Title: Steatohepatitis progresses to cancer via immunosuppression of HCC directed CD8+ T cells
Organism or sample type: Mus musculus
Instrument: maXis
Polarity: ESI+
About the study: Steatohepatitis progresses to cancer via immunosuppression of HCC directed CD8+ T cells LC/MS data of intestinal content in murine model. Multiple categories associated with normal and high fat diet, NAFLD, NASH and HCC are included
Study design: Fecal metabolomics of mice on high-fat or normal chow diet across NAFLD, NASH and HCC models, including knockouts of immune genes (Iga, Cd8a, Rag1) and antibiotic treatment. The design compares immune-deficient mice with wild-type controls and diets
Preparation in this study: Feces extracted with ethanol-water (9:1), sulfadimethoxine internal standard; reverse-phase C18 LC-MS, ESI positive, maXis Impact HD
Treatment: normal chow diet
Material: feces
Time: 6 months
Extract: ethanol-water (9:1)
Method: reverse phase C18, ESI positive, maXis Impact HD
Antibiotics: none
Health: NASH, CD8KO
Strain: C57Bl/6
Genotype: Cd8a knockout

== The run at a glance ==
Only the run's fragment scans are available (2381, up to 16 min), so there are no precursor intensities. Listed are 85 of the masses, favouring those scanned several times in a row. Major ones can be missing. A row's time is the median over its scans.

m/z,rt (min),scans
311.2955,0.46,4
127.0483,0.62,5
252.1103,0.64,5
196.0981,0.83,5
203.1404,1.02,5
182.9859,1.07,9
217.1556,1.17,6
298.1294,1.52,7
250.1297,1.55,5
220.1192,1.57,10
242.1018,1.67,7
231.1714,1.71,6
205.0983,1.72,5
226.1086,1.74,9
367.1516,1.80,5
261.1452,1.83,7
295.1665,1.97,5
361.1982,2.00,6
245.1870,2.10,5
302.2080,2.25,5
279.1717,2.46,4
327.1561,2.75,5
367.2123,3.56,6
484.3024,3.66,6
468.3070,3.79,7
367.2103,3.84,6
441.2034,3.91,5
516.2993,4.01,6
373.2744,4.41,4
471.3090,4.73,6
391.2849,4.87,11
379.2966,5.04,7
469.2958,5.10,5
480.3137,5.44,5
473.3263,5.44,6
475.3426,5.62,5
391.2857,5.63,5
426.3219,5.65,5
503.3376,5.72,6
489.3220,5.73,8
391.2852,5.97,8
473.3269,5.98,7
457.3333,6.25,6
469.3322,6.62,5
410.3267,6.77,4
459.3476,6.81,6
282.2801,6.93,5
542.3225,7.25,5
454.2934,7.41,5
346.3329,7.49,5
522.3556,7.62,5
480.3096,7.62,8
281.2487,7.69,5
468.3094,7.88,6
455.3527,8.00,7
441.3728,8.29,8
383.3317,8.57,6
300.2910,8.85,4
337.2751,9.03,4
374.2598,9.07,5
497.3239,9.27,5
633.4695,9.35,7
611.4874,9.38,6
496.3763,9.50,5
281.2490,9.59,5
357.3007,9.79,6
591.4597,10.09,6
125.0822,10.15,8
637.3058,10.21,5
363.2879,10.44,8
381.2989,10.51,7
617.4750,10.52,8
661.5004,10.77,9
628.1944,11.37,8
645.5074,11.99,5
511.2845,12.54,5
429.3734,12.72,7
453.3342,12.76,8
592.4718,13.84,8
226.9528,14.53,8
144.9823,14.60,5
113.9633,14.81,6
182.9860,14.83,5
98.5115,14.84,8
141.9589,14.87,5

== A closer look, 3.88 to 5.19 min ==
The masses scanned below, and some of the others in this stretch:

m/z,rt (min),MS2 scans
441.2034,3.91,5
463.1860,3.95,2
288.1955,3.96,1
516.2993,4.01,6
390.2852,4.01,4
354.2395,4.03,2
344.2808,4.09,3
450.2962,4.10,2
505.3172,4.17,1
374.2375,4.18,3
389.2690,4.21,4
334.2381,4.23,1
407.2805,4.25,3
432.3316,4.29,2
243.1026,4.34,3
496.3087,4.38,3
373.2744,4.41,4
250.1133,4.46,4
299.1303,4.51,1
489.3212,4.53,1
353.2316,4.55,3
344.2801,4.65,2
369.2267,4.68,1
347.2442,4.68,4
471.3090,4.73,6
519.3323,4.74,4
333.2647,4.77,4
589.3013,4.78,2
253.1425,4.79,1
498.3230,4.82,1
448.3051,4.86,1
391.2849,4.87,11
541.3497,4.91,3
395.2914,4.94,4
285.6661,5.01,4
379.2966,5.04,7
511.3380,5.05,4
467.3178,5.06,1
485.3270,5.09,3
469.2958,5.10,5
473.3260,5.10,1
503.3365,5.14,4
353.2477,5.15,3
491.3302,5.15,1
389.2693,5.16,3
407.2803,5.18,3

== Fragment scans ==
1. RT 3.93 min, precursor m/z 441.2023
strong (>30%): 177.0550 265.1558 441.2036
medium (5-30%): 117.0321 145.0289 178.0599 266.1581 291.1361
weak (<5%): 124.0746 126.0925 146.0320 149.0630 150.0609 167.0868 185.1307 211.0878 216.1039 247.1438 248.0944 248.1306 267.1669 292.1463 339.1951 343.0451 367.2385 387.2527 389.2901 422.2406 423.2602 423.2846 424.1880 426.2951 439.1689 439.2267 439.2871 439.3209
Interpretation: Formula C24H28N2O6, ion [M+H]+. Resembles Diferuloyl putrescine (COc1cc(C=CC(=O)NCCCCNC(=O)C=Cc2ccc(O)c(OC)c2)ccc1O) but not peak for peak; possibly an isomer.
Fragment ions:
145.0289 = C9H5O2+
177.0550 = C10H9O3+
265.1558 = C14H21N2O3+
441.2036 = C24H29N2O6+ precursor

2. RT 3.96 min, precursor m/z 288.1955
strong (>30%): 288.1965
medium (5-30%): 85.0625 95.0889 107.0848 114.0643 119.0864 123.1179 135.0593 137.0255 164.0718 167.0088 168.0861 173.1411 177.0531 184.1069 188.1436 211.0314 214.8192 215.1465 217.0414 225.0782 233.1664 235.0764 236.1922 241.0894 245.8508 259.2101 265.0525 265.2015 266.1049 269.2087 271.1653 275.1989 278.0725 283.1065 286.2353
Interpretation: Ion formula probably C18H26NO2+.

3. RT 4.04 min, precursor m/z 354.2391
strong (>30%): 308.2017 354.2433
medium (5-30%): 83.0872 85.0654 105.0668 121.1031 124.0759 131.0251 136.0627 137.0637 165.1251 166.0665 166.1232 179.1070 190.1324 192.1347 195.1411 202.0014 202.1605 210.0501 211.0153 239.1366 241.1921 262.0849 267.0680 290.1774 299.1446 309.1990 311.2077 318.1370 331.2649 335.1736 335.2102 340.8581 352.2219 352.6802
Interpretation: Ion formula probably C18H32N3O4+. Another ion of the same compound would help confirm this. Much of the strong signal is not assigned to this ion.

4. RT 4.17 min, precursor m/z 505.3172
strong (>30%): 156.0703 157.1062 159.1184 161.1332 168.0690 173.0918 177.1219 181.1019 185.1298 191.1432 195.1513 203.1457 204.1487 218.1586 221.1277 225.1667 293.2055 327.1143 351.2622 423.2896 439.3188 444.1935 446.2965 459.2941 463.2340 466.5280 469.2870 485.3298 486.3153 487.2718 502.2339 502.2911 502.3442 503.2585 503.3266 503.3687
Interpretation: Ion formula probably C29H45O7+. Much of the strong signal is not assigned to this ion.

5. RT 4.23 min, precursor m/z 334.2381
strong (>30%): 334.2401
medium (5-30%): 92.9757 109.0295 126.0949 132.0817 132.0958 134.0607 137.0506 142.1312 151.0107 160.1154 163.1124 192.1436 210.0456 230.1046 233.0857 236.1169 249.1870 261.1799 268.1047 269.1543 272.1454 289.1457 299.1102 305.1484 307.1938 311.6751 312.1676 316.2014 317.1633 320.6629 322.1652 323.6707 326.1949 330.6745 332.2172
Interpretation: Ion formula probably C20H32NO3+. Much of the strong signal is not assigned to this ion.

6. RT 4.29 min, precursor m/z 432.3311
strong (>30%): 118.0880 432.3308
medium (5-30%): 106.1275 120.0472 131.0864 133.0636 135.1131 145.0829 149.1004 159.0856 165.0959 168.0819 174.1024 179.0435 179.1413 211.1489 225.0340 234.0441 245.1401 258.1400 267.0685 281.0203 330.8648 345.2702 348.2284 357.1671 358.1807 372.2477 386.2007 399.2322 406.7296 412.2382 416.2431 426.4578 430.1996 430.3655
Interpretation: Small ions: 174.1024 C10H12N3+, 168.0819 C12H10N+, 135.1131 C5H15N2O2+, 131.0864 C10H11+. No confident formula. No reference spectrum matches.

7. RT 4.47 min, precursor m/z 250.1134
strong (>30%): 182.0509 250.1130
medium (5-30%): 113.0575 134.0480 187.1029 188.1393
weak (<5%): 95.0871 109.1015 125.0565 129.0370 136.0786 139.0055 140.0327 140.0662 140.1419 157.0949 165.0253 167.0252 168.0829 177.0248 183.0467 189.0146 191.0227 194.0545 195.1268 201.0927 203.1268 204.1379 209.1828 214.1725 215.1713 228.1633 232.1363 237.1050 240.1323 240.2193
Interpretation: Ion formula probably C11H16N5S+. This scan alone may not settle the call.

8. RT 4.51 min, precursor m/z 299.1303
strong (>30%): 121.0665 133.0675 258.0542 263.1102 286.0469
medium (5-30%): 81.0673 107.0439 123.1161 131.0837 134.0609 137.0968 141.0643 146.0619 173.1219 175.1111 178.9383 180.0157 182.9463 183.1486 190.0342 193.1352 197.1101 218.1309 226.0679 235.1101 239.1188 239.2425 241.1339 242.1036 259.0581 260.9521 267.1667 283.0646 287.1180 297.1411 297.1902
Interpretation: Mass differences fit 2 H2O to 263.1102. Small ions: 137.0968 C9H13O+. No confident formula. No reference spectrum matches.

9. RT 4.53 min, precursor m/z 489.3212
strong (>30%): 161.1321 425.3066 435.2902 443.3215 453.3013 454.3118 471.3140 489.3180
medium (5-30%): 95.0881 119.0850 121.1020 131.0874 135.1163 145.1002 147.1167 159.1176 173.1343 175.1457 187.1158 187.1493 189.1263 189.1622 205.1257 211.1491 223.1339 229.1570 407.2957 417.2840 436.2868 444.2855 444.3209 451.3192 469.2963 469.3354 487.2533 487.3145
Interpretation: Mass differences fit 2 H2O to 453.3013, 3 H2O to 435.2902, CH2O2 + H2O to 425.3066. Small ions: 161.1321 C12H17+, 159.1176 C12H15+, 147.1167 C11H15+, 135.1163 C10H15+, 121.1020 C9H13+, 119.0850 C9H11+. No confident formula. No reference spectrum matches.

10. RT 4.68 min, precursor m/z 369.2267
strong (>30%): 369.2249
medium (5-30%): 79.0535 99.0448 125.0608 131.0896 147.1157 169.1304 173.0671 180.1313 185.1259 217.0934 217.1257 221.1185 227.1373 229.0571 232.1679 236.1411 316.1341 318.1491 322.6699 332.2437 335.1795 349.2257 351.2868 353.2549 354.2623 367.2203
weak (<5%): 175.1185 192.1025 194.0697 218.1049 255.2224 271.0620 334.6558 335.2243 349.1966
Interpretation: Ion formula probably C18H34NaO6+. Another ion of the same compound would help confirm this.

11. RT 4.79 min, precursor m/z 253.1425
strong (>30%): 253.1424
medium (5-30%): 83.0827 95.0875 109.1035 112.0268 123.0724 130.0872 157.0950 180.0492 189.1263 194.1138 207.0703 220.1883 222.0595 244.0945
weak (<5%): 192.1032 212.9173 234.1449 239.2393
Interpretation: Ion formula probably C12H22NaO4+. Another ion of the same compound would help confirm this.

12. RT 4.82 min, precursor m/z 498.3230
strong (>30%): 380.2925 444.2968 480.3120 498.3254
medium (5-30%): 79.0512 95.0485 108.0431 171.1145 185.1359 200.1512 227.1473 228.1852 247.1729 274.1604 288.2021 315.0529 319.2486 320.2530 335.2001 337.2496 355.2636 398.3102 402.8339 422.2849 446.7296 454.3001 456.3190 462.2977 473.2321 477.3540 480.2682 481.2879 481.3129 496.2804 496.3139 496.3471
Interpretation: Ion formula probably C27H48NO5S+. This scan alone may not settle the call.

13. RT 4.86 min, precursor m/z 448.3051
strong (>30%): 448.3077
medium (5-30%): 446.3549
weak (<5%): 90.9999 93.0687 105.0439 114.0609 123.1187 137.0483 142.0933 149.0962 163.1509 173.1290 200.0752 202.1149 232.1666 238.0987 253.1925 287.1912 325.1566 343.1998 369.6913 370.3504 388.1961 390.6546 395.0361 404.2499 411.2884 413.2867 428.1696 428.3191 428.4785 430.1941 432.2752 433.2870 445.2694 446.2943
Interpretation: Ion formula probably C26H42NO5+. This scan alone may not settle the call.

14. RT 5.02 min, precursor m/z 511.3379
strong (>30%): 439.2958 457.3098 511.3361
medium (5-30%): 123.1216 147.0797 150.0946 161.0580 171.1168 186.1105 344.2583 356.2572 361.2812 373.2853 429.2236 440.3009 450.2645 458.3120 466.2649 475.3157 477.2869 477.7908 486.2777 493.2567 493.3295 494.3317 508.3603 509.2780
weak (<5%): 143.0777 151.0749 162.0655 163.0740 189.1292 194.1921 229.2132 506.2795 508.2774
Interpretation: Ion formula probably C27H47N2O7+. This scan alone may not settle the call.

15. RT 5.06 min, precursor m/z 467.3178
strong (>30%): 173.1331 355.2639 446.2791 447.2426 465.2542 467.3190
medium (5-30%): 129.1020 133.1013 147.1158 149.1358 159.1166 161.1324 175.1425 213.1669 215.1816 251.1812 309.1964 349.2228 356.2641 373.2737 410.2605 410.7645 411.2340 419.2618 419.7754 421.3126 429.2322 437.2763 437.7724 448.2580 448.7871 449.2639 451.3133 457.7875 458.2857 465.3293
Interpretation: Mass differences fit CH2O2 to 421.3126. Small ions: 173.1331 C13H17+, 161.1324 C12H17+, 159.1166 C12H15+, 133.1013 C10H13+. No confident formula. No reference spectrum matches.

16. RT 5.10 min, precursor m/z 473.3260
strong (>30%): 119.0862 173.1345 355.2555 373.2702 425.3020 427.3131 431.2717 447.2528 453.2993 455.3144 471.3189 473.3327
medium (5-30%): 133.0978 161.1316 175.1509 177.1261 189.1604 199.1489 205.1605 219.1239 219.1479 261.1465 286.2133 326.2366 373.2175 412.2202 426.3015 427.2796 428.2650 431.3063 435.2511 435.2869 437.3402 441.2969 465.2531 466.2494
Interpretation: Mass differences fit H2O to 455.3144. Small ions: 119.0862 C9H11+. No confident formula. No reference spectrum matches.

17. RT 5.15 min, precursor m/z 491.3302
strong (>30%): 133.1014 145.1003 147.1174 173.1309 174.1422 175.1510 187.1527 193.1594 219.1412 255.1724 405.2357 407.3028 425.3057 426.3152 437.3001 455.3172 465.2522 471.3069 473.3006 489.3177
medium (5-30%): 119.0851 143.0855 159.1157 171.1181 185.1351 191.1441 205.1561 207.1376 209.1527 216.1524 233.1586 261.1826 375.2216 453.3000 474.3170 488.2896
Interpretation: Mass differences fit 3 H2O to 437.3001. Small ions: 147.1174 C11H15+, 143.0855 C11H11+, 133.1014 C10H13+, 119.0851 C9H11+. No confident formula. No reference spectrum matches.

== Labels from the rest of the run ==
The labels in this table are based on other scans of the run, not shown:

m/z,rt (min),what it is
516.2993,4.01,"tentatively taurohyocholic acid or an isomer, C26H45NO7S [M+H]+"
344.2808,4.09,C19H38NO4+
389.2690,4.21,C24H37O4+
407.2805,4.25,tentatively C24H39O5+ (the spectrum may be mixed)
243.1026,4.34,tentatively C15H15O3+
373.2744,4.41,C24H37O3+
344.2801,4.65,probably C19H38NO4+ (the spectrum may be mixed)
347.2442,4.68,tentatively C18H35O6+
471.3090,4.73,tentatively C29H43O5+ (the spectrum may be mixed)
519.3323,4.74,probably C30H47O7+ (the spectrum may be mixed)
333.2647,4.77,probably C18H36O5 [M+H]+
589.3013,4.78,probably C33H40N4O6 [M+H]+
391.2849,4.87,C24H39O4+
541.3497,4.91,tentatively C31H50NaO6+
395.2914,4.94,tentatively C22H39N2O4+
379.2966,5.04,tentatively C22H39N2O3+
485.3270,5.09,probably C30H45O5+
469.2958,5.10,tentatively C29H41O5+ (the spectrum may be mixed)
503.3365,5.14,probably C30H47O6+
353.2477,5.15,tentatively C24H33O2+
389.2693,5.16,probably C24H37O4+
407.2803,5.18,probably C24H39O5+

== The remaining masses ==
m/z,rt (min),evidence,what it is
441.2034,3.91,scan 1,"tentatively Diferuloyl putrescine or an isomer, C24H28N2O6 [M+H]+"
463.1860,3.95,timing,probably [M+Na]+ of the molecule that gives 441.2034 (tentatively Diferuloyl putrescine or an isomer)
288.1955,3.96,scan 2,tentatively C18H26NO2+
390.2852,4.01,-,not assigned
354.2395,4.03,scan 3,tentatively C18H32N3O4+ (the spectrum may be mixed)
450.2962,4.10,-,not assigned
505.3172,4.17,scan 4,tentatively C29H45O7+ (the spectrum may be mixed)
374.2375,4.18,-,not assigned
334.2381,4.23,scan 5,tentatively C20H32NO3+ (the spectrum may be mixed)
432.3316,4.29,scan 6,not assigned
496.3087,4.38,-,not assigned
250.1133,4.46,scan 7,tentatively C11H16N5S+
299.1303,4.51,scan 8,not assigned
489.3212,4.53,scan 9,not assigned
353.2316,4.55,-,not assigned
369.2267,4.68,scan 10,tentatively C18H34NaO6+
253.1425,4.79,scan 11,tentatively C12H22NaO4+
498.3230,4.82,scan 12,tentatively C27H48NO5S+
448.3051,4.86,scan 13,tentatively C26H42NO5+
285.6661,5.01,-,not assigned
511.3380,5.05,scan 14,tentatively C27H47N2O7+
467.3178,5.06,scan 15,not assigned
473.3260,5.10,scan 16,not assigned
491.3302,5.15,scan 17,not assigned

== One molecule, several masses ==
- At 3.91 min, 2 masses probably come from one molecule, tentatively Diferuloyl putrescine or an isomer (C24H28N2O6): 441.2034 [M+H]+ and 463.1860 [M+Na]+.